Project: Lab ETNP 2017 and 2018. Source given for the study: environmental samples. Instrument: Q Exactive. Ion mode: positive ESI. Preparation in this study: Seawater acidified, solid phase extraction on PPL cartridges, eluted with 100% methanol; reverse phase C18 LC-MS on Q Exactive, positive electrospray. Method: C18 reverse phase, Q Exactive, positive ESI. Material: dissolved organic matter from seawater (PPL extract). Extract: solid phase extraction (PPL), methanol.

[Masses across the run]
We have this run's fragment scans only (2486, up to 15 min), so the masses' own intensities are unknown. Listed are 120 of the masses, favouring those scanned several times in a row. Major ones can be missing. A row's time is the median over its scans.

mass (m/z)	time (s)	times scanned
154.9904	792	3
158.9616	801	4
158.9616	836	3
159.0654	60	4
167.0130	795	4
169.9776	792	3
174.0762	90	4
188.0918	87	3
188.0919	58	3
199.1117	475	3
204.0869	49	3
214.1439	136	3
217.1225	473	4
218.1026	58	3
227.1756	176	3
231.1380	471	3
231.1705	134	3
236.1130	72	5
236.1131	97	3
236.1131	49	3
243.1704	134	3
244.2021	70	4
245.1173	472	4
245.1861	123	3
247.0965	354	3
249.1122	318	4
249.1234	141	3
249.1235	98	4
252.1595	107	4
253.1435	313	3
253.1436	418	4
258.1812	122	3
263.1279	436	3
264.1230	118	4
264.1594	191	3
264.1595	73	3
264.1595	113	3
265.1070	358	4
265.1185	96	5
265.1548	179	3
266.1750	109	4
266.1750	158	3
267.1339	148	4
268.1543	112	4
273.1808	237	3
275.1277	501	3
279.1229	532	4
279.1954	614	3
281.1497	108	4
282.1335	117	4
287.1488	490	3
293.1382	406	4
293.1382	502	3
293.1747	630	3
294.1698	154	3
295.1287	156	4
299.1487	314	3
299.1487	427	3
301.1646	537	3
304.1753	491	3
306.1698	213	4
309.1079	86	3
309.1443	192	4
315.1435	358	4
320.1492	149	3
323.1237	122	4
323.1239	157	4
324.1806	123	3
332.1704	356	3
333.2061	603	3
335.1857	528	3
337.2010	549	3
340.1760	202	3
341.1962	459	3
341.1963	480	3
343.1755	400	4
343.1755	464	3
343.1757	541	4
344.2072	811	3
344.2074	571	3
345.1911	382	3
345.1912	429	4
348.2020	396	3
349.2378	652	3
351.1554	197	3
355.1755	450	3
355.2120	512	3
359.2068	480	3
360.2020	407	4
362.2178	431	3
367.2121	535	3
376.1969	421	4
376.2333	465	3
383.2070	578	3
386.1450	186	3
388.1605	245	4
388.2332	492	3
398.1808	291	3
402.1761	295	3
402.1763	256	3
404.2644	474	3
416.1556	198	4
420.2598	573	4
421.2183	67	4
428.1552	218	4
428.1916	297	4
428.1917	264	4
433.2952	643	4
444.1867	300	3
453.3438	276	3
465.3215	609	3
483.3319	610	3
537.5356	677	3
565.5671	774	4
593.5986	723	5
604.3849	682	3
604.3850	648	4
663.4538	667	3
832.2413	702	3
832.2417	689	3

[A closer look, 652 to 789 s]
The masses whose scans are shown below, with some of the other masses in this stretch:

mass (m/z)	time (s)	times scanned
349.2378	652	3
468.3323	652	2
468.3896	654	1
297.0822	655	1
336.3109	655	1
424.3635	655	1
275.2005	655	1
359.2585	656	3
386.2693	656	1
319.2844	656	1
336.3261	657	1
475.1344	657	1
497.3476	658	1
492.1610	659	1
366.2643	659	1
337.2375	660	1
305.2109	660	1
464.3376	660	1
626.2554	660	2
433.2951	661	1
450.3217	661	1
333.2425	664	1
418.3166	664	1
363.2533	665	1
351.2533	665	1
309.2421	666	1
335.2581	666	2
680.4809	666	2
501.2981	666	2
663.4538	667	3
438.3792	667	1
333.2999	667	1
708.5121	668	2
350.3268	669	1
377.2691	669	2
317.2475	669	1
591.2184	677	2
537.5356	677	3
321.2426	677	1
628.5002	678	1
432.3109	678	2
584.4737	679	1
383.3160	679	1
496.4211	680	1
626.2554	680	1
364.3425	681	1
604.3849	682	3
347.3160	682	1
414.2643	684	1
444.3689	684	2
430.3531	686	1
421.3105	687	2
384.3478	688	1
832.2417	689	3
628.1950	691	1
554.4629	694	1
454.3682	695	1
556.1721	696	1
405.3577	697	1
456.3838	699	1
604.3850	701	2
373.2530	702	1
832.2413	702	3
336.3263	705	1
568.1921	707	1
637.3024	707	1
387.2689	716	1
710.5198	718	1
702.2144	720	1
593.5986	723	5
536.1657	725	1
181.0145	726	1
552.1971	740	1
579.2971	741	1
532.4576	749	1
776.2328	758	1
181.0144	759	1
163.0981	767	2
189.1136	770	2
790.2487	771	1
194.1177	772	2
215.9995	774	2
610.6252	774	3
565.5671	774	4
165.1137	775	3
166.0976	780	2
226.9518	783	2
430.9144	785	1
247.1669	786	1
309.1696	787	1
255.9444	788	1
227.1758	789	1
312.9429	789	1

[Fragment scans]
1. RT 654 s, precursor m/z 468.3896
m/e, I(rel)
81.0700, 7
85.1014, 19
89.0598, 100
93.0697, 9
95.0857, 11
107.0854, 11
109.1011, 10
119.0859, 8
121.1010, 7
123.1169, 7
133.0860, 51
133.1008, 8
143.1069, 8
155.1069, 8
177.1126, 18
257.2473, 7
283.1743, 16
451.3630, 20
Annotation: C24H54NO7+; most likely C24H50O7 as [M+NH4]+. No structure assigned. Class: Organooxygen compounds. A better scan would help confirm this.
Fragment ions: 451.3630: C24H51O7+ (loss of NH3); 283.1743: C12H27O7+; 257.2473: C16H33O2+; 155.1069: C9H15O2+; 143.1069: C8H15O2+; 133.1008: C10H13+; 123.1169: C9H15+; 121.1010: C9H13+; 119.0859: C9H11+; 109.1011: C8H13+; 107.0854: C8H11+; 95.0857: C7H11+; 93.0697: C7H9+; 85.1014: C6H13+; 81.0700: C6H9+
Candidates for C24H50O7 [M+NH4]+, with the chance of each: CCCCCCCCCCOCC(C)OCC(C)OCCOCCOCCOCCO (in silico) (0.13); other (0.87)

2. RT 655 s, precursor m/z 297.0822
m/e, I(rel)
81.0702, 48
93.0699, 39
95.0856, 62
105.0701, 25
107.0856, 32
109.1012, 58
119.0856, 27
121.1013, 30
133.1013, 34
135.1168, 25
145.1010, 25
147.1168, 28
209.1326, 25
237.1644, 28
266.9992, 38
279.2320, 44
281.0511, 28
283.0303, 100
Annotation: Likely metal adduct ion. A better scan would help confirm this.

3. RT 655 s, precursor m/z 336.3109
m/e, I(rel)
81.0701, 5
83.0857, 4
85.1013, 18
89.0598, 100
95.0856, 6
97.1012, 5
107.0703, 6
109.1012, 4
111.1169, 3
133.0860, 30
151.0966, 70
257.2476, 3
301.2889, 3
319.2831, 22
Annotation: [M+NH4]+ of C18H38O4; probably Triethylene Glycol Monododecyl Ether, CCCCCCCCCCCCOCCOCCOCCO or a near isomer. Class: Organooxygen compounds.
Fragment ions: 151.0966: C6H15O4+; 107.0703: C4H11O3+; 97.1012: C7H13+; 95.0856: C7H11+; 85.1013: C6H13+; 83.0857: C6H11+; 81.0701: C6H9+

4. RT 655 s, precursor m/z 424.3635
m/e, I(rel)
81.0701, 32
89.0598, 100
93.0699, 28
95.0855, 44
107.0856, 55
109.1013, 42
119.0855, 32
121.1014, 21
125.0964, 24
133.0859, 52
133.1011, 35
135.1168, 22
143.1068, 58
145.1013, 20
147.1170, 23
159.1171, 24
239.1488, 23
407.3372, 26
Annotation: Tentatively Laureth-5, CCCCCCCCCCCCOCCOCCOCCOCCOCCO or a related isomer (C22H46O6, [M+NH4]+). Class: Organooxygen compounds. A better scan would help confirm this.
Fragment ions: 407.3372: C22H47O6+ (loss of NH3); 239.1488: C10H23O6+; 159.1171: C12H15+; 147.1170: C11H15+; 143.1068: C8H15O2+; 135.1168: C10H15+; 133.1011: C10H13+; 125.0964: C8H13O+; 121.1014: C9H13+; 119.0855: C9H11+; 109.1013: C8H13+; 107.0856: C8H11+; 95.0855: C7H11+; 93.0699: C7H9+; 81.0701: C6H9+

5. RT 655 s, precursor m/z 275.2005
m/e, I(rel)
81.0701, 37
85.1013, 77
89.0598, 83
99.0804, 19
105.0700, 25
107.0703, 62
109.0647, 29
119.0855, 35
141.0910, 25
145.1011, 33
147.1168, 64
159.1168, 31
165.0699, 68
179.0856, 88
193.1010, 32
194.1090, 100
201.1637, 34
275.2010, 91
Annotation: C18H27O2+; most likely C18H26O2 as [M+H]+. No structure assigned.
Fragment ions: 275.2010: C18H27O2+ precursor; 201.1637: C15H21+ (loss of C3H6O2); 159.1168: C12H15+; 147.1168: C11H15+; 141.0910: C8H13O2+; 119.0855: C9H11+; 109.0647: C7H9O+; 105.0700: C8H9+; 99.0804: C6H11O+; 85.1013: C6H13+; 81.0701: C6H9+

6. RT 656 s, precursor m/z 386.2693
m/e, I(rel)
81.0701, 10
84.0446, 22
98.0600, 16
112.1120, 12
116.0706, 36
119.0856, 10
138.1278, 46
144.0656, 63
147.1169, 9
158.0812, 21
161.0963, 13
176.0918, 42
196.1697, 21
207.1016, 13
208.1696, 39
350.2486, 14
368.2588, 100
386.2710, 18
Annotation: Ion formula C24H36NO3+; adduct and structure open.
Fragment ions: 386.2710: C24H36NO3+ precursor; 368.2588: C24H34NO2+ (loss of H2O); 350.2486: C24H32NO+ (loss of 2 H2O); 208.1696: C13H22NO+; 207.1016: C12H15O3+; 196.1697: C12H22NO+; 161.0963: C11H13O+; 158.0812: C7H12NO3+; 147.1169: C11H15+; 144.0656: C6H10NO3+; 138.1278: C9H16N+; 119.0856: C9H11+; 116.0706: C5H10NO2+; 112.1120: C7H14N+; 98.0600: C5H8NO+; 84.0446: C4H6NO+; 81.0701: C6H9+

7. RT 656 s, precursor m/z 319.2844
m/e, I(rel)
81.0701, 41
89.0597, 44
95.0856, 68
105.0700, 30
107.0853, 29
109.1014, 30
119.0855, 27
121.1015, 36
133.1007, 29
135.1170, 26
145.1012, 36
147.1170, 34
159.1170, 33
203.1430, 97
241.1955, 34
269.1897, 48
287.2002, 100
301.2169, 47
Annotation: Elutes with scan 3, and together they fit one molecule, C18H38O4, as [M+NH4]+ there and [M+H]+ here. That would make the ion C18H39O4+.

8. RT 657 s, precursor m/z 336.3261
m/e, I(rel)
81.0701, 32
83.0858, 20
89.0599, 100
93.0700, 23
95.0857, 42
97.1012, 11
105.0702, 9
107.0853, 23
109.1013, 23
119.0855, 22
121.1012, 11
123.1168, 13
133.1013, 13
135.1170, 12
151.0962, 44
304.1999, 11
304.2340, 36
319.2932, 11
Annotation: Best ion formula, uncertain: C22H42NO+. A better scan would help confirm this.
Fragment ions: 135.1170: C10H15+; 133.1013: C10H13+; 123.1168: C9H15+; 121.1012: C9H13+; 119.0855: C9H11+; 109.1013: C8H13+; 107.0853: C8H11+; 105.0702: C8H9+; 97.1012: C7H13+; 95.0857: C7H11+; 93.0700: C7H9+; 83.0858: C6H11+; 81.0701: C6H9+

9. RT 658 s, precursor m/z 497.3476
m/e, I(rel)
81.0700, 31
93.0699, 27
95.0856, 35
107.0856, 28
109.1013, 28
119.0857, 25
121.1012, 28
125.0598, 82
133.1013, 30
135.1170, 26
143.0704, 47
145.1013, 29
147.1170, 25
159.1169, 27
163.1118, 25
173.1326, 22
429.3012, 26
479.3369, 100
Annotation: Ion formula C28H49O7+; adduct and structure open.
Fragment ions: 479.3369: C28H47O6+ (loss of H2O); 429.3012: C27H41O4+; 173.1326: C13H17+; 163.1118: C11H15O+; 159.1169: C12H15+; 147.1170: C11H15+; 143.0704: C7H11O3+; 135.1170: C10H15+; 133.1013: C10H13+; 125.0598: C7H9O2+; 121.1012: C9H13+; 119.0857: C9H11+; 109.1013: C8H13+; 107.0856: C8H11+; 95.0856: C7H11+; 93.0699: C7H9+; 81.0700: C6H9+

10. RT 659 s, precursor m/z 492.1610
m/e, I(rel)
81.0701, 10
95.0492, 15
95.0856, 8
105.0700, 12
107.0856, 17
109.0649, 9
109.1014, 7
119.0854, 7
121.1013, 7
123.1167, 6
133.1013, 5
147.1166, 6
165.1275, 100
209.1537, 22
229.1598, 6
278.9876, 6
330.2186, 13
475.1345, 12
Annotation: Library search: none. Ranked ion formulas (unconfirmed): C22H26N3O10+ 0.84; C25H31ClNO5S+ 0.13. Top candidate: [M+H]+ of C22H25N3O10. If C22H26N3O10+: fragments: 475.1345 C22H23N2O10+, 209.1537 C13H21O2+, 165.1275 C11H17O+, 147.1166 C11H15+, 133.1013 C10H13+, 123.1167 C9H15+, 121.1013 C9H13+, 119.0854 C9H11+, 109.1014 C8H13+, 109.0649 C7H9O+, 107.0856 C8H11+, 105.0700 C8H9+, 95.0856 C7H11+, 95.0492 C6H7O+, 81.0701 C6H9+. Mass differences fit NH3 to 475.1345.

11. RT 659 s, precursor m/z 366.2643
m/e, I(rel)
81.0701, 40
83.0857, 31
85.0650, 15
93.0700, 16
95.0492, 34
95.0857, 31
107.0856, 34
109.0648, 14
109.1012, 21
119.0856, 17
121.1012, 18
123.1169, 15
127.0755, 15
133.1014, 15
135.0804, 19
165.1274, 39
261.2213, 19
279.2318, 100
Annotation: Ion formula C21H36NO4+; adduct and structure open.
Fragment ions: 279.2318: C18H31O2+ (loss of C3H5NO2); 261.2213: C18H29O+; 165.1274: C11H17O+; 135.0804: C9H11O+; 133.1014: C10H13+; 127.0755: C7H11O2+; 123.1169: C9H15+; 121.1012: C9H13+; 119.0856: C9H11+; 109.1012: C8H13+; 109.0648: C7H9O+; 107.0856: C8H11+; 95.0857: C7H11+; 95.0492: C6H7O+; 93.0700: C7H9+; 85.0650: C5H9O+; 83.0857: C6H11+; 81.0701: C6H9+

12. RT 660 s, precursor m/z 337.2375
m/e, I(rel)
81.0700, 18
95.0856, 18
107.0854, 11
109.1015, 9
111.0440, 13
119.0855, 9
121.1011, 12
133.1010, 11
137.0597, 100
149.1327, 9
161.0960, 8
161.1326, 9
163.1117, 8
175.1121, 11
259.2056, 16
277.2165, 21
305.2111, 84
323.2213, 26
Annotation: Ion formula C20H33O4+; adduct and structure open.
Fragment ions: 323.2213: C19H31O4+ (loss of CH2); 305.2111: C19H29O3+ (loss of CH4O); 277.2165: C18H29O2+ (loss of C2H4O2); 259.2056: C18H27O+ (loss of C2H6O3); 175.1121: C12H15O+; 163.1117: C11H15O+; 161.1326: C12H17+; 161.0960: C11H13O+; 149.1327: C11H17+; 137.0597: C8H9O2+; 133.1010: C10H13+; 121.1011: C9H13+; 119.0855: C9H11+; 111.0440: C6H7O2+; 109.1015: C8H13+; 107.0854: C8H11+; 95.0856: C7H11+; 81.0700: C6H9+

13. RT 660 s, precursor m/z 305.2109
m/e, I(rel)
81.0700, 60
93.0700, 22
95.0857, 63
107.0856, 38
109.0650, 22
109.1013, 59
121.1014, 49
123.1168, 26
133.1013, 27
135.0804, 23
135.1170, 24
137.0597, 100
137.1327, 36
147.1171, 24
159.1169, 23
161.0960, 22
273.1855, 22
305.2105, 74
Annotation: Ion formula C19H29O3+; adduct and structure open.
Fragment ions: 305.2105: C19H29O3+ precursor; 273.1855: C18H25O2+ (loss of CH4O); 161.0960: C11H13O+; 159.1169: C12H15+; 147.1171: C11H15+; 137.1327: C10H17+; 137.0597: C8H9O2+; 135.1170: C10H15+; 135.0804: C9H11O+; 133.1013: C10H13+; 123.1168: C9H15+; 121.1014: C9H13+; 109.1013: C8H13+; 109.0650: C7H9O+; 107.0856: C8H11+; 95.0857: C7H11+; 93.0700: C7H9+; 81.0700: C6H9+

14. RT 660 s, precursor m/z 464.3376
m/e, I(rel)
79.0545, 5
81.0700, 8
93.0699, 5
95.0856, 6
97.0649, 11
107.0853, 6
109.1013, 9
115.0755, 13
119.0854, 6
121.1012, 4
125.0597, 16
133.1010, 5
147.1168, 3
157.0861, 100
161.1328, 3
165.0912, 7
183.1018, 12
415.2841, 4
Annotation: C27H46NO5+; most likely C27H42O5 as [M+NH4]+. No structure assigned.
Fragment ions: 415.2841: C26H39O4+; 183.1018: C10H15O3+; 165.0912: C10H13O2+; 157.0861: C8H13O3+; 133.1010: C10H13+; 125.0597: C7H9O2+; 121.1012: C9H13+; 119.0854: C9H11+; 115.0755: C6H11O2+; 109.1013: C8H13+; 107.0853: C8H11+; 97.0649: C6H9O+; 95.0856: C7H11+; 93.0699: C7H9+; 81.0700: C6H9+; 79.0545: C6H7+

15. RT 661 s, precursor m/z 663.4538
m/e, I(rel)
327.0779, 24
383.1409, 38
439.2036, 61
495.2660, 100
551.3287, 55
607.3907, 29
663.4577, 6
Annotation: Tris(2,4-di-tert-butylphenyl)phosphate, C42H63O4P, [M+H]+, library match (level 2). SMILES CC(C)(C)c1ccc(OP(=O)(Oc2ccc(C(C)(C)C)cc2C(C)(C)C)Oc2ccc(C(C)(C)C)cc2C(C)(C)C)c(C(C)(C)C)c1. Class: Organic acids and derivatives / Organic phosphoric acids and derivatives.
Fragment ions: 663.4577: C42H64O4P+ precursor; 607.3907: C38H56O4P+ (loss of C4H8); 551.3287: C34H48O4P+; 495.2660: C30H40O4P+; 439.2036: C26H32O4P+; 383.1409: C22H24O4P+

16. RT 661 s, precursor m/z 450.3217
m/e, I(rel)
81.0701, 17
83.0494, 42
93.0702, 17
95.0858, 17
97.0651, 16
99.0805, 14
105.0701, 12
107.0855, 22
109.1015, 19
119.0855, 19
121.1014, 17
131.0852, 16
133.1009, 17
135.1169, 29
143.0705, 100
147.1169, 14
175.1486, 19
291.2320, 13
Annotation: Ion formula C26H44NO5+; adduct and structure open.
Fragment ions: 291.2320: C19H31O2+; 175.1486: C13H19+; 147.1169: C11H15+; 143.0705: C7H11O3+; 135.1169: C10H15+; 133.1009: C10H13+; 131.0852: C10H11+; 121.1014: C9H13+; 119.0855: C9H11+; 109.1015: C8H13+; 107.0855: C8H11+; 105.0701: C8H9+; 99.0805: C6H11O+; 97.0651: C6H9O+; 95.0858: C7H11+; 93.0702: C7H9+; 83.0494: C5H7O+; 81.0701: C6H9+

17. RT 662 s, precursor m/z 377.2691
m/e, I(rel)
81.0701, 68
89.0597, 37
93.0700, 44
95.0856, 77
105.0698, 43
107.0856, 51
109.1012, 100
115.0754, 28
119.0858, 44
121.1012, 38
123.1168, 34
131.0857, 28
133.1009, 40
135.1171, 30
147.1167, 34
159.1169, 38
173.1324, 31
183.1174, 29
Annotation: C23H37O4+; most likely C23H36O4 as [M+H]+. No structure assigned.
Fragment ions: 183.1174: C14H15+; 173.1324: C13H17+; 159.1169: C12H15+; 147.1167: C11H15+; 135.1171: C10H15+; 133.1009: C10H13+; 131.0857: C10H11+; 123.1168: C9H15+; 121.1012: C9H13+; 119.0858: C9H11+; 115.0754: C6H11O2+; 109.1012: C8H13+; 107.0856: C8H11+; 105.0698: C8H9+; 95.0856: C7H11+; 93.0700: C7H9+; 81.0701: C6H9+

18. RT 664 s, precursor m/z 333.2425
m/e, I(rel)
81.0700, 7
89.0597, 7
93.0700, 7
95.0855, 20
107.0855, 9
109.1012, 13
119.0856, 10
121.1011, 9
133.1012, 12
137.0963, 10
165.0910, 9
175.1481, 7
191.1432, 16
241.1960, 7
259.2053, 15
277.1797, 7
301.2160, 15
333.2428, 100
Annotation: C21H33O3+; most likely C21H32O3 as [M+H]+. No structure assigned.
Fragment ions: 333.2428: C21H33O3+ precursor; 301.2160: C20H29O2+ (loss of CH4O); 277.1797: C17H25O3+ (loss of C4H8); 259.2053: C18H27O+ (loss of C3H6O2); 241.1960: C18H25+ (loss of C3H8O3); 191.1432: C13H19O+; 175.1481: C13H19+; 165.0910: C10H13O2+; 137.0963: C9H13O+; 133.1012: C10H13+; 121.1011: C9H13+; 119.0856: C9H11+; 109.1012: C8H13+; 107.0855: C8H11+; 95.0855: C7H11+; 93.0700: C7H9+; 81.0700: C6H9+

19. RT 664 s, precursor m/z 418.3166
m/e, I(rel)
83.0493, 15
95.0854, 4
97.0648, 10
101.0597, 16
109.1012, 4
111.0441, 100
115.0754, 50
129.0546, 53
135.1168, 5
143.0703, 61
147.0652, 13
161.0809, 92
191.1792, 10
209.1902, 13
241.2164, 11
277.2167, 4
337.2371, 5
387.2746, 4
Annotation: C22H44NO6+; most likely C22H40O6 as [M+NH4]+. No structure assigned. Class: Fatty Acyls.
Fragment ions: 387.2746: C21H39O6+ (loss of CH5N); 337.2371: C20H33O4+; 241.2164: C15H29O2+; 209.1902: C14H25O+; 191.1792: C14H23+; 161.0809: C7H13O4+; 147.0652: C6H11O4+; 143.0703: C7H11O3+; 135.1168: C10H15+; 129.0546: C6H9O3+; 115.0754: C6H11O2+; 111.0441: C6H7O2+; 109.1012: C8H13+; 101.0597: C5H9O2+; 97.0648: C6H9O+; 83.0493: C5H7O+

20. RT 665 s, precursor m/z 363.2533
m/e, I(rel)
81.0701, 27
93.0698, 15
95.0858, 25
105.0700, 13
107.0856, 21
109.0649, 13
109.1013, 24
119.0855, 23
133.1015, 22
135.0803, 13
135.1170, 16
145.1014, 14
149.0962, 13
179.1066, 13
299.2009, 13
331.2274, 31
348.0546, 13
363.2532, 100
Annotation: Ion formula C22H35O4+; adduct and structure open.
Fragment ions: 363.2532: C22H35O4+ precursor; 331.2274: C21H31O3+ (loss of CH4O); 299.2009: C20H27O2+; 179.1066: C11H15O2+; 149.0962: C10H13O+; 135.1170: C10H15+; 135.0803: C9H11O+; 133.1015: C10H13+; 119.0855: C9H11+; 109.1013: C8H13+; 109.0649: C7H9O+; 107.0856: C8H11+; 105.0700: C8H9+; 95.0858: C7H11+; 93.0698: C7H9+; 81.0701: C6H9+

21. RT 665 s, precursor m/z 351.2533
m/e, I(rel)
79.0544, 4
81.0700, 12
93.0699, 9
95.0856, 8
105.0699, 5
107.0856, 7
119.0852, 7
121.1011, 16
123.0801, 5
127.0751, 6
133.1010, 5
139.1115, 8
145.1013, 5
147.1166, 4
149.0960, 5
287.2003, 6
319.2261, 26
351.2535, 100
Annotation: Ion formula C21H35O4+; adduct and structure open.
Fragment ions: 351.2535: C21H35O4+ precursor; 319.2261: C20H31O3+ (loss of CH4O); 287.2003: C19H27O2+; 149.0960: C10H13O+; 147.1166: C11H15+; 139.1115: C9H15O+; 133.1010: C10H13+; 127.0751: C7H11O2+; 123.0801: C8H11O+; 121.1011: C9H13+; 119.0852: C9H11+; 107.0856: C8H11+; 105.0699: C8H9+; 95.0856: C7H11+; 93.0699: C7H9+; 81.0700: C6H9+; 79.0544: C6H7+

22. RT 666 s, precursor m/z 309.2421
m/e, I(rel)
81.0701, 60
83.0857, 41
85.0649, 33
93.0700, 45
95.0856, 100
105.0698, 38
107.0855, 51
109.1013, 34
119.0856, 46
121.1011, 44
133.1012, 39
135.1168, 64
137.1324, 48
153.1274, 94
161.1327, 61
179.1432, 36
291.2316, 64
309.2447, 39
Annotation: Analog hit: FA 18:2 | [M+H-H2O]+ | delta +46.0055 | +CH2O2. That gives C19H33O3+. The formula is firmer than the structure.
Fragment ions: 309.2447: C19H33O3+ precursor; 291.2316: C19H31O2+ (loss of H2O); 161.1327: C12H17+; 137.1324: C10H17+; 135.1168: C10H15+; 133.1012: C10H13+; 121.1011: C9H13+; 119.0856: C9H11+; 109.1013: C8H13+; 107.0855: C8H11+; 105.0698: C8H9+; 95.0856: C7H11+; 93.0700: C7H9+; 85.0649: C5H9O+; 83.0857: C6H11+; 81.0701: C6H9+

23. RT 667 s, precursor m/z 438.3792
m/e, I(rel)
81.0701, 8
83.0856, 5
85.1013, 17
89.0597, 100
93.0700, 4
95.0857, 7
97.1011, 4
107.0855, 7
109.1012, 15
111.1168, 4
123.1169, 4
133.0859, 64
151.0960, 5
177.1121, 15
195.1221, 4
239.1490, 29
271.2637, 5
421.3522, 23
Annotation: C23H52NO6+; most likely C23H48O6 as [M+NH4]+. No structure assigned. Class: Organooxygen compounds.
Fragment ions: 421.3522: C23H49O6+ (loss of NH3); 239.1490: C10H23O6+; 195.1221: C8H19O5+; 151.0960: C6H15O4+; 123.1169: C9H15+; 111.1168: C8H15+; 109.1012: C8H13+; 107.0855: C8H11+; 95.0857: C7H11+; 85.1013: C6H13+; 83.0856: C6H11+; 81.0701: C6H9+

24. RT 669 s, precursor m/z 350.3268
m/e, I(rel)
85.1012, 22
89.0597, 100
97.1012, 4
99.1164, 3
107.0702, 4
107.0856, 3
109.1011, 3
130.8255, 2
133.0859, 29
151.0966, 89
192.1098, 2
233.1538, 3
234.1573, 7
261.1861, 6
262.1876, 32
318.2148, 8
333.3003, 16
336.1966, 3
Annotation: C19H44NO4+; most likely C19H40O4 as [M+NH4]+. No structure assigned. Class: Organooxygen compounds.
Fragment ions: 333.3003: C19H41O4+ (loss of NH3); 151.0966: C6H15O4+; 97.1012: C7H13+; 85.1012: C6H13+
Candidates for C19H40O4 [M+NH4]+, with the chance of each: 2-[2-(2-tridecoxyethoxy)ethoxy]ethanol, CCCCCCCCCCCCCOCCOCCOCCO (0.43); 2-[2-[2-(11-methyldodecoxy)ethoxy]ethoxy]ethanol, CC(C)CCCCCCCCCCOCCOCCOCCO (0.03); other (0.54)

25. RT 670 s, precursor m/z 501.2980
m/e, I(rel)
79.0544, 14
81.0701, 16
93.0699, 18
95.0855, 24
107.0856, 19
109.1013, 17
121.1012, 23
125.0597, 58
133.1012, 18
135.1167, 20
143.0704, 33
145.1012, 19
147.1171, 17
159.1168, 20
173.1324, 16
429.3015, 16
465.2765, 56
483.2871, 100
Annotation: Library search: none. Ranked ion formulas (unconfirmed): C26H46O7P+ 0.67; C28H41N2O6+ 0.18; C31H42NaO4+ 0.09. Top candidate: [M+H]+ of C26H45O7P. If C26H46O7P+: assigned ions: 483.2871 C26H44O6P+, 465.2765 C26H42O5P+, 173.1324 C13H17+, 159.1168 C12H15+, 147.1171 C11H15+, 143.0704 C7H11O3+, 135.1167 C10H15+, 133.1012 C10H13+, 125.0597 C7H9O2+, 121.1012 C9H13+, 109.1013 C8H13+, 107.0856 C8H11+, 95.0855 C7H11+, 93.0699 C7H9+, 81.0701 C6H9+, 79.0544 C6H7+. Mass differences fit H2O to 483.2871, 2 H2O to 465.2765.

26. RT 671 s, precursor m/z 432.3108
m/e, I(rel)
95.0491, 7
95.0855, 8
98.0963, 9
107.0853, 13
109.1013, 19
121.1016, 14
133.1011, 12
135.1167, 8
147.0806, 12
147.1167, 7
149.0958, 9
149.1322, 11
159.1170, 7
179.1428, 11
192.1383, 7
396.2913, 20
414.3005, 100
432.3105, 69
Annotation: Ion formula C26H42NO4+; adduct and structure open.
Fragment ions: 432.3105: C26H42NO4+ precursor; 414.3005: C26H40NO3+ (loss of H2O); 396.2913: C26H38NO2+ (loss of 2 H2O); 192.1383: C12H18NO+; 179.1428: C12H19O+; 159.1170: C12H15+; 149.1322: C11H17+; 149.0958: C10H13O+; 147.1167: C11H15+; 147.0806: C10H11O+; 135.1167: C10H15+; 133.1011: C10H13+; 121.1016: C9H13+; 109.1013: C8H13+; 107.0853: C8H11+; 98.0963: C6H12N+; 95.0855: C7H11+; 95.0491: C6H7O+

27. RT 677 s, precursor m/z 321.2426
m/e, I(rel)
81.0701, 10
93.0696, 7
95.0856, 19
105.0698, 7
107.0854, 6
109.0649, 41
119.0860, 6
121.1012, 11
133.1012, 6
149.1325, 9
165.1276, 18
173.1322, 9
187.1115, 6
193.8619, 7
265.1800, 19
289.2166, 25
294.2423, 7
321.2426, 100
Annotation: C20H33O3+; most likely C20H32O3 as [M+H]+. No structure assigned.
Fragment ions: 321.2426: C20H33O3+ precursor; 289.2166: C19H29O2+ (loss of CH4O); 265.1800: C16H25O3+ (loss of C4H8); 173.1322: C13H17+; 165.1276: C11H17O+; 149.1325: C11H17+; 133.1012: C10H13+; 121.1012: C9H13+; 119.0860: C9H11+; 109.0649: C7H9O+; 107.0854: C8H11+; 105.0698: C8H9+; 95.0856: C7H11+; 93.0696: C7H9+; 81.0701: C6H9+

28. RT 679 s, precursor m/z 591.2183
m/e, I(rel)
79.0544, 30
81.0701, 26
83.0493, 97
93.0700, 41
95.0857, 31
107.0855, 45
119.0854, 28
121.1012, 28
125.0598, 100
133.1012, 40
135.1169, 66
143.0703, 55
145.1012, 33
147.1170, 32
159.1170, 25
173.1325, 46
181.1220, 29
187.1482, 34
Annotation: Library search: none. Ranked ion formulas (unconfirmed): C28H35N2O12+ 0.42; C40H31O5+ 0.22; C31H36NaO10+ 0.10. Low-mass fragments fit 173.1325 C13H17+, 159.1170 C12H15+, 147.1170 C11H15+, 143.0703 C7H11O3+, 135.1169 C10H15+, 133.1012 C10H13+, 125.0598 C7H9O2+, 121.1012 C9H13+, 119.0854 C9H11+, 107.0855 C8H11+, 95.0857 C7H11+, 93.0700 C7H9+, 83.0493 C5H7O+, 81.0701 C6H9+, 79.0544 C6H7+.

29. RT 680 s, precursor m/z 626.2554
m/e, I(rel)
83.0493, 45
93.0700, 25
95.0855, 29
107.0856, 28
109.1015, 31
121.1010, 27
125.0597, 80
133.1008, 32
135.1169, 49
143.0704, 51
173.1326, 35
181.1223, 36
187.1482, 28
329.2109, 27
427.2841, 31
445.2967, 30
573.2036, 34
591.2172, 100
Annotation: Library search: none. Formula: undetermined. Mass differences fit H2O + NH3 to 591.2172. Low-mass fragments fit 173.1326 C13H17+, 143.0704 C7H11O3+, 135.1169 C10H15+, 133.1008 C10H13+, 125.0597 C7H9O2+, 121.1010 C9H13+, 109.1015 C8H13+, 107.0856 C8H11+, 95.0855 C7H11+, 93.0700 C7H9+, 83.0493 C5H7O+.

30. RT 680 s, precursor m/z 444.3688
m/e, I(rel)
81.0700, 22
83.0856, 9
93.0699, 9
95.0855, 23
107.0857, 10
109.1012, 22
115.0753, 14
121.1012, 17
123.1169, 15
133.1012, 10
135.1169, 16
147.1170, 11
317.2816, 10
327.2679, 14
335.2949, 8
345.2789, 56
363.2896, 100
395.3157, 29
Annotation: C25H50NO5+; most likely C25H46O5 as [M+NH4]+. No structure assigned. Class: Fatty Acyls.
Fragment ions: 395.3157: C24H43O4+; 363.2896: C23H39O3+; 345.2789: C23H37O2+; 335.2949: C22H39O2+; 327.2679: C23H35O+; 147.1170: C11H15+; 135.1169: C10H15+; 133.1012: C10H13+; 123.1169: C9H15+; 121.1012: C9H13+; 115.0753: C6H11O2+; 109.1012: C8H13+; 107.0857: C8H11+; 95.0855: C7H11+; 93.0699: C7H9+; 83.0856: C6H11+; 81.0700: C6H9+

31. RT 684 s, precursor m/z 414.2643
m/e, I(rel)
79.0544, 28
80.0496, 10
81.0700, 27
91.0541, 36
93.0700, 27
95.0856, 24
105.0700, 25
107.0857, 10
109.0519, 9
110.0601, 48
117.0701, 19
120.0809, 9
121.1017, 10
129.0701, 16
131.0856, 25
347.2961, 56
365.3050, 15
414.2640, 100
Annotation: Best ion formula, uncertain: C25H36NO4+.
Fragment ions: 414.2640: C25H36NO4+ precursor; 131.0856: C10H11+; 129.0701: C10H9+; 121.1017: C9H13+; 120.0809: C8H10N+; 117.0701: C9H9+; 110.0601: C6H8NO+; 109.0519: C6H7NO+•; 107.0857: C8H11+; 105.0700: C8H9+; 95.0856: C7H11+; 93.0700: C7H9+; 91.0541: C7H7+; 81.0700: C6H9+; 80.0496: C5H6N+; 79.0544: C6H7+

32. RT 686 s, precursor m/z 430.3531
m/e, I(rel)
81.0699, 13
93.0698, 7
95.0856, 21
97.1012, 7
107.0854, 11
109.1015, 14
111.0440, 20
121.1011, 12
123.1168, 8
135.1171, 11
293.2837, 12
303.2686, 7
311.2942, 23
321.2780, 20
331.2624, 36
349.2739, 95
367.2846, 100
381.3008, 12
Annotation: Ion formula C24H48NO5+; adduct and structure open.
Fragment ions: 381.3008: C23H41O4+; 367.2846: C22H39O4+; 349.2739: C22H37O3+; 331.2624: C22H35O2+; 321.2780: C21H37O2+; 311.2942: C20H39O2+; 303.2686: C21H35O+; 293.2837: C20H37O+; 135.1171: C10H15+; 123.1168: C9H15+; 121.1011: C9H13+; 111.0440: C6H7O2+; 109.1015: C8H13+; 107.0854: C8H11+; 97.1012: C7H13+; 95.0856: C7H11+; 93.0698: C7H9+; 81.0699: C6H9+

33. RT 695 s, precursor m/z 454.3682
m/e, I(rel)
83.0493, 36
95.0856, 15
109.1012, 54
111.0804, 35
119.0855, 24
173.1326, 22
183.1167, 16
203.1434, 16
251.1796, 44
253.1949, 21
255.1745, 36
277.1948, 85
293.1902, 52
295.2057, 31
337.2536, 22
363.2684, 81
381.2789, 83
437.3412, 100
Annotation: Best ion formula, uncertain: C30H48NO2+.
Fragment ions: 437.3412: C30H45O2+ (loss of NH3); 381.2789: C26H37O2+ (loss of C4H11N); 337.2536: C24H33O+; 295.2057: C21H27O+; 255.1745: C18H23O+; 253.1949: C19H25+; 251.1796: C19H23+; 203.1434: C14H19O+; 183.1167: C14H15+; 173.1326: C13H17+; 119.0855: C9H11+; 111.0804: C7H11O+; 109.1012: C8H13+; 95.0856: C7H11+; 83.0493: C5H7O+

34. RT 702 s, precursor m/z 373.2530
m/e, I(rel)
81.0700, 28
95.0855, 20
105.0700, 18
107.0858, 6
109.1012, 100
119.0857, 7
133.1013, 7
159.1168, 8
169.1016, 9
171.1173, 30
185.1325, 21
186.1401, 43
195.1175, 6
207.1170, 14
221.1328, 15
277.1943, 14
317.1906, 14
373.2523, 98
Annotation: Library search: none. Ranked ion formulas (unconfirmed): C27H33O+ 0.90. If C27H33O+: assigned product ions: 317.1906 C23H25O+, 277.1943 C21H25+, 221.1328 C17H17+, 207.1170 C16H15+, 195.1175 C15H15+, 185.1325 C14H17+, 171.1173 C13H15+, 169.1016 C13H13+, 159.1168 C12H15+, 133.1013 C10H13+, 119.0857 C9H11+, 109.1012 C8H13+, 107.0858 C8H11+, 105.0700 C8H9+, 95.0855 C7H11+, 81.0700 C6H9+. Mass differences fit C4H8 to 317.1906.

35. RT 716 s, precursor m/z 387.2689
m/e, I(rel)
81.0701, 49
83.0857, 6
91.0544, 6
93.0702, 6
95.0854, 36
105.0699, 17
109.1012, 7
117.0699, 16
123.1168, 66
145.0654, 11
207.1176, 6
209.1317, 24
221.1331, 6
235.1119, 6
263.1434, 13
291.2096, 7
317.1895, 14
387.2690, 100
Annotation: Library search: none. Ranked ion formulas (unconfirmed): C28H35O+ 0.87. If C28H35O+: fragment formulas: 317.1895 C23H25O+, 263.1434 C19H19O+, 235.1119 C17H15O+, 221.1331 C17H17+, 209.1317 C16H17+, 207.1176 C16H15+, 145.0654 C10H9O+, 123.1168 C9H15+, 117.0699 C9H9+, 109.1012 C8H13+, 105.0699 C8H9+, 95.0854 C7H11+, 93.0702 C7H9+, 91.0544 C7H7+, 83.0857 C6H11+, 81.0701 C6H9+.

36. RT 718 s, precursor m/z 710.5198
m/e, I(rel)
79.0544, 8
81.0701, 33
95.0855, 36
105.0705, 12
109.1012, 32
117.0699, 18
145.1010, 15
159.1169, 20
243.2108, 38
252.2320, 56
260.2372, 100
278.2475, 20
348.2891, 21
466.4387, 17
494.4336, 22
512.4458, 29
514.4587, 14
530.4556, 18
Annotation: A weak lead: HexCer 34:4;O3, C40H71NO9, [M+H]+.
Fragment ions: 530.4556: C34H60NO3+; 512.4458: C34H58NO2+; 348.2891: C22H38NO2+; 278.2475: C18H32NO+; 260.2372: C18H30N+; 252.2320: C16H30NO+; 243.2108: C18H27+; 159.1169: C12H15+; 117.0699: C9H9+; 109.1012: C8H13+; 105.0705: C8H9+; 95.0855: C7H11+; 81.0701: C6H9+; 79.0544: C6H7+

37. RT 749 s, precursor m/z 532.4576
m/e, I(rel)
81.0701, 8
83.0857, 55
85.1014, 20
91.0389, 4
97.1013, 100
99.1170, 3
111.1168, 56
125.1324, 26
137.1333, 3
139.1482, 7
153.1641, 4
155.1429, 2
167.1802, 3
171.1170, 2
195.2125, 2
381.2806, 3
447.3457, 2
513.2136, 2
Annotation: Best ion formula, uncertain: C30H62NO6+.
Fragment ions: 153.1641: C11H21+; 139.1482: C10H19+; 125.1324: C9H17+; 111.1168: C8H15+; 97.1013: C7H13+; 85.1014: C6H13+; 83.0857: C6H11+; 81.0701: C6H9+

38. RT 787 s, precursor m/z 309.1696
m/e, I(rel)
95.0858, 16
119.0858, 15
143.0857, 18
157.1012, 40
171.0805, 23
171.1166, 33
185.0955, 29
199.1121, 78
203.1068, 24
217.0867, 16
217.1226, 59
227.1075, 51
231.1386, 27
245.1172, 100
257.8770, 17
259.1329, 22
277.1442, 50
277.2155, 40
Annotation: C17H25O5+; most likely C17H24O5 as [M+H]+. No structure assigned.
Fragment ions: 277.1442: C16H21O4+ (loss of CH4O); 259.1329: C16H19O3+; 245.1172: C15H17O3+; 231.1386: C15H19O2+ (loss of C2H6O3); 227.1075: C15H15O2+; 217.1226: C14H17O2+ (loss of C3H8O3); 203.1068: C13H15O2+; 199.1121: C14H15O+; 171.1166: C13H15+; 157.1012: C12H13+; 143.0857: C11H11+; 119.0858: C9H11+; 95.0858: C7H11+

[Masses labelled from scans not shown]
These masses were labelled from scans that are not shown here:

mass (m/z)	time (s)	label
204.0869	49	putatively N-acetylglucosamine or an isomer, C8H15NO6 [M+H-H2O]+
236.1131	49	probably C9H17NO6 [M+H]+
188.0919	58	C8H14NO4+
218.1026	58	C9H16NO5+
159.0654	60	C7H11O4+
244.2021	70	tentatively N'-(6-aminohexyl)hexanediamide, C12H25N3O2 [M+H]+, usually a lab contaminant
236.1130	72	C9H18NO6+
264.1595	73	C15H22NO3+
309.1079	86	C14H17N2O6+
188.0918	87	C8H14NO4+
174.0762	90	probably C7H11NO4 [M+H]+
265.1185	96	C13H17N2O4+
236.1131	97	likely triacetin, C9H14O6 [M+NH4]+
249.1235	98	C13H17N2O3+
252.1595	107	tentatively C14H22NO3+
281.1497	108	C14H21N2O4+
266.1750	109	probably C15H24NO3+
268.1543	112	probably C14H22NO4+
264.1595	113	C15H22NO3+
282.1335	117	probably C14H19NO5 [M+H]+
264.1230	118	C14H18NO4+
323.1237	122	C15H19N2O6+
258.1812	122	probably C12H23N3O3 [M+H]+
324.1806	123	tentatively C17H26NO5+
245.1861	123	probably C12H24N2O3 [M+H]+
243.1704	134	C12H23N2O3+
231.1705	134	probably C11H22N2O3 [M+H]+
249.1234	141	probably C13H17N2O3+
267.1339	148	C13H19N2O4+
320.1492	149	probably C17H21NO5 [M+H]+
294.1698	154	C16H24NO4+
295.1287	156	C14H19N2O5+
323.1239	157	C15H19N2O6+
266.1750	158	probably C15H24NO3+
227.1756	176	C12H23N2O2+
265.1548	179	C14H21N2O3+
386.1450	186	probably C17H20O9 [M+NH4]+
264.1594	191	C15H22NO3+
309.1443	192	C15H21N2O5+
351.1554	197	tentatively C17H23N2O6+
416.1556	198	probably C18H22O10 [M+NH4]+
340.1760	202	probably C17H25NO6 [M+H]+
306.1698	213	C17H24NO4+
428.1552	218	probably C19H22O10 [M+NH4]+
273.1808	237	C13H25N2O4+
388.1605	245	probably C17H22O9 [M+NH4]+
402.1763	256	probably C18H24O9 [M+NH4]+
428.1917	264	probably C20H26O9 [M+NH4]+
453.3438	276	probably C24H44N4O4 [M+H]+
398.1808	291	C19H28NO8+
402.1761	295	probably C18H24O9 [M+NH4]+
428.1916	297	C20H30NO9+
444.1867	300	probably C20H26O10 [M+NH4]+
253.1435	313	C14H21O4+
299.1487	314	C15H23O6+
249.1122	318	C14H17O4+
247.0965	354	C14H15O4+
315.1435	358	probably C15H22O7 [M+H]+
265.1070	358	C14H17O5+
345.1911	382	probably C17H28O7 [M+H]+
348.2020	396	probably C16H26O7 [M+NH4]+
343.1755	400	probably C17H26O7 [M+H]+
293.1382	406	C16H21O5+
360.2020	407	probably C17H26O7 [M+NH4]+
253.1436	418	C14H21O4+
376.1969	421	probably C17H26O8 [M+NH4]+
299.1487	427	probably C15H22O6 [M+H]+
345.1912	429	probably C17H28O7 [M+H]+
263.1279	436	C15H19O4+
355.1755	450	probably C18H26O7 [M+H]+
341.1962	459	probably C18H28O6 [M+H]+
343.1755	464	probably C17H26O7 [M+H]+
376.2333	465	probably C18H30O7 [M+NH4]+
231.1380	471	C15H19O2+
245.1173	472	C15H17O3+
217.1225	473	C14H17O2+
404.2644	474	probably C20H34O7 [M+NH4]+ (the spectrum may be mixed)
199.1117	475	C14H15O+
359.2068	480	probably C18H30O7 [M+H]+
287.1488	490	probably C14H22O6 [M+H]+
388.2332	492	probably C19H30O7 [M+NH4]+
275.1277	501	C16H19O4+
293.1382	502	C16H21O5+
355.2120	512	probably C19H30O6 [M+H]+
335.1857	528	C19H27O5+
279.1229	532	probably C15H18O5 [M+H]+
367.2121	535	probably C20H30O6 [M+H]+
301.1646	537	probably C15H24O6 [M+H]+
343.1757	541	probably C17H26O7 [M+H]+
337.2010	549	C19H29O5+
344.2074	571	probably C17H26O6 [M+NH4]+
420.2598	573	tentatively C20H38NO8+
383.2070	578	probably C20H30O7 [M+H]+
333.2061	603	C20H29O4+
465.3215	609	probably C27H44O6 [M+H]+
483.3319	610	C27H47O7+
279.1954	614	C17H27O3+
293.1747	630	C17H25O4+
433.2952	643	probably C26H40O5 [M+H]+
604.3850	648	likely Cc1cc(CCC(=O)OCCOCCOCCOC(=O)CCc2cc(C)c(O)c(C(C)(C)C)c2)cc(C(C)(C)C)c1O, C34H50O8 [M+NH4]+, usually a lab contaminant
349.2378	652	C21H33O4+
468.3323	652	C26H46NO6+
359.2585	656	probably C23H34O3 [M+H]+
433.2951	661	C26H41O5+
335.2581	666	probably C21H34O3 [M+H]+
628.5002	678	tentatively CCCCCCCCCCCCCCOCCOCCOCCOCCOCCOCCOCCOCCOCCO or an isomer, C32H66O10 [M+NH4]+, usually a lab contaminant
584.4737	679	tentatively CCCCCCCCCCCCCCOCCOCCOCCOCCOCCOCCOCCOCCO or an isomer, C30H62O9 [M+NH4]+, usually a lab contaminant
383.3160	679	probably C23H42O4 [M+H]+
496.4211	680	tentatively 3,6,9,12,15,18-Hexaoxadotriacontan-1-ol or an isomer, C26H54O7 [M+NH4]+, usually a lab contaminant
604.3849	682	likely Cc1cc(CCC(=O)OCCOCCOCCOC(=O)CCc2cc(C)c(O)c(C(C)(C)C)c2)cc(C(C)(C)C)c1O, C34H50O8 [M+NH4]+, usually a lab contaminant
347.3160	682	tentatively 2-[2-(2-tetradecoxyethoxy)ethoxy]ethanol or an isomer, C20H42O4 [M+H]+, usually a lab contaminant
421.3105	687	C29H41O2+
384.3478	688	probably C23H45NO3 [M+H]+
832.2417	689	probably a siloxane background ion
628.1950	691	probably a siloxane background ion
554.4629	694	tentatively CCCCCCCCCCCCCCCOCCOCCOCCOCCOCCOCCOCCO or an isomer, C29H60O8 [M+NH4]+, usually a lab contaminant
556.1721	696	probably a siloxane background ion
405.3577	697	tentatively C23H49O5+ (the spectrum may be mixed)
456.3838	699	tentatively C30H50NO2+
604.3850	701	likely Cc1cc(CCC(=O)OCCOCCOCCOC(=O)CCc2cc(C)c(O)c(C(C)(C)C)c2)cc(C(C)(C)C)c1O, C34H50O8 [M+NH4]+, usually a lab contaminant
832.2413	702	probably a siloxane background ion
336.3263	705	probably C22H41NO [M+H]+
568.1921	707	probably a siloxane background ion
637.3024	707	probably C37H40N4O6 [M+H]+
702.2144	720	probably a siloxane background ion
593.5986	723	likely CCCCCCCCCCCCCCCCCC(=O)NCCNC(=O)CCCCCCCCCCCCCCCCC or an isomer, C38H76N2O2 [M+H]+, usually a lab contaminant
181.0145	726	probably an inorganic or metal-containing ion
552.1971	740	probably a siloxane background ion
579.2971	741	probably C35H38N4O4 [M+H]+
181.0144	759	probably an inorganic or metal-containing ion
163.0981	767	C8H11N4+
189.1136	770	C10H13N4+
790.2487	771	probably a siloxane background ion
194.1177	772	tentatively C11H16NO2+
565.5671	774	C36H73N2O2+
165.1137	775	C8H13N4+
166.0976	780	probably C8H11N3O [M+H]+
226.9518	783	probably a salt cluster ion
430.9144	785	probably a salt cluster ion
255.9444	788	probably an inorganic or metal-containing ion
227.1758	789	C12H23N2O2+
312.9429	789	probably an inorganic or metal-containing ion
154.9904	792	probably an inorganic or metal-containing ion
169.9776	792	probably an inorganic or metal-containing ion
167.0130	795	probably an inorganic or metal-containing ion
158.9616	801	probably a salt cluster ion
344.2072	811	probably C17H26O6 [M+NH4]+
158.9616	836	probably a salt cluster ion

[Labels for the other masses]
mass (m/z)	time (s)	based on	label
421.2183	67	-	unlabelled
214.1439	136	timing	probably [M+H-NH3]+ of the molecule that gives 231.1705 (C11H22N2O3)
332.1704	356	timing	probably [M+NH4]+ of the molecule that gives 315.1435 (C15H22O7)
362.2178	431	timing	probably [M+NH4]+ of the molecule that gives 345.1912 (C17H28O7)
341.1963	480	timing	probably [M+H-H2O]+ of the molecule that gives 359.2068 (C18H30O7)
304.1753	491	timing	probably [M+NH4]+ of the molecule that gives 287.1488 (C14H22O6)
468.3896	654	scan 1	probably C24H50O7 [M+NH4]+
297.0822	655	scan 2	probably a metal adduct ion
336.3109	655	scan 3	likely Triethylene Glycol Monododecyl Ether or an isomer, C18H38O4 [M+NH4]+, usually a lab contaminant
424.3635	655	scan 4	tentatively Laureth-5 or an isomer, C22H46O6 [M+NH4]+, usually a lab contaminant
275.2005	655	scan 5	probably C18H26O2 [M+H]+
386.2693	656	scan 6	C24H36NO3+
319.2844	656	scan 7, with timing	probably [M+H]+ of the molecule that gives 336.3109 (likely Triethylene Glycol Monododecyl Ether or an isomer), usually a lab contaminant
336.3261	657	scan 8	tentatively C22H42NO+
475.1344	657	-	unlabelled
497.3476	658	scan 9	C28H49O7+
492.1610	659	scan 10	unlabelled
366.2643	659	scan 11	C21H36NO4+
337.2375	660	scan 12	C20H33O4+
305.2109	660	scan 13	C19H29O3+
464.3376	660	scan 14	probably C27H42O5 [M+NH4]+
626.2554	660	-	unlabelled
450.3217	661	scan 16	C26H44NO5+
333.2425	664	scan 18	probably C21H32O3 [M+H]+
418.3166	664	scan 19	probably C22H40O6 [M+NH4]+
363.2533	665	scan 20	C22H35O4+
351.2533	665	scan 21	C21H35O4+
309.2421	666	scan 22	C19H33O3+
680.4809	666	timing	probably [M+NH4]+ of the molecule that gives 663.4538 (putatively Tris(2,4-di-tert-butylphenyl)phosphate), usually a lab contaminant
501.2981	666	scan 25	unlabelled
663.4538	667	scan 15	putatively Tris(2,4-di-tert-butylphenyl)phosphate, C42H63O4P [M+H]+, usually a lab contaminant
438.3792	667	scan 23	probably C23H48O6 [M+NH4]+
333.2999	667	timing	probably [M+H]+ of the molecule that gives 350.3268 (C19H40O4)
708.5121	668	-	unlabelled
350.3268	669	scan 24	probably C19H40O4 [M+NH4]+
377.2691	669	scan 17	probably C23H36O4 [M+H]+
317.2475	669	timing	probably [M+H-H2O]+ of the molecule that gives 335.2581 (C21H34O3)
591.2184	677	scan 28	unlabelled
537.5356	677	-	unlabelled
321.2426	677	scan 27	probably C20H32O3 [M+H]+
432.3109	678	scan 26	C26H42NO4+
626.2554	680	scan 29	unlabelled
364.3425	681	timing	probably [M+NH4]+ of the molecule that gives 347.3160 (tentatively 2-[2-(2-tetradecoxyethoxy)ethoxy]ethanol or an isomer), usually a lab contaminant
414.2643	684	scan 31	tentatively C25H36NO4+
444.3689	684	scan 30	probably C25H46O5 [M+NH4]+
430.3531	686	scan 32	C24H48NO5+
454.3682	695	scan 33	tentatively C30H48NO2+
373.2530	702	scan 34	unlabelled
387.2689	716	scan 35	unlabelled
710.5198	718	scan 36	tentatively HexCer 34:4;O3, C40H71NO9 [M+H]+
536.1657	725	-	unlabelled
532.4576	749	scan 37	tentatively C30H62NO6+
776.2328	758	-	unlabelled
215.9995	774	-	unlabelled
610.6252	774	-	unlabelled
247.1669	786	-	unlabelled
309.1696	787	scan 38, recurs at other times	probably C17H24O5 [M+H]+ (perhaps background, or a peak's tail)

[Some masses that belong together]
- At 134 s, 2 masses probably come from one molecule, C11H22N2O3: 231.1705 [M+H]+ and 214.1439 [M+H-NH3]+.
- At 358 s, 2 masses probably come from one molecule, C15H22O7: 315.1435 [M+H]+ and 332.1704 [M+NH4]+.
- At 429 s, 2 masses probably come from one molecule, C17H28O7: 345.1912 [M+H]+ and 362.2178 [M+NH4]+.
- At 480 s, 2 masses probably come from one molecule, C18H30O7: 359.2068 [M+H]+ and 341.1963 [M+H-H2O]+.
- At 490 s, 2 masses probably come from one molecule, C14H22O6: 287.1488 [M+H]+ and 304.1753 [M+NH4]+.
- At 655 s, 2 masses probably come from one molecule, likely Triethylene Glycol Monododecyl Ether or an isomer (C18H38O4), usually a lab contaminant: 336.3109 [M+NH4]+ and 319.2844 [M+H]+.
- At 666 s, 2 masses probably come from one molecule, C21H34O3: 335.2581 [M+H]+ and 317.2475 [M+H-H2O]+.
- At 667 s, 2 masses probably come from one molecule, putatively Tris(2,4-di-tert-butylphenyl)phosphate (C42H63O4P), usually a lab contaminant: 663.4538 [M+H]+ and 680.4809 [M+NH4]+.
- At 669 s, 2 masses probably come from one molecule, C19H40O4: 350.3268 [M+NH4]+ and 333.2999 [M+H]+.
- At 682 s, 2 masses probably come from one molecule, tentatively 2-[2-(2-tetradecoxyethoxy)ethoxy]ethanol or an isomer (C20H42O4), usually a lab contaminant: 347.3160 [M+H]+ and 364.3425 [M+NH4]+.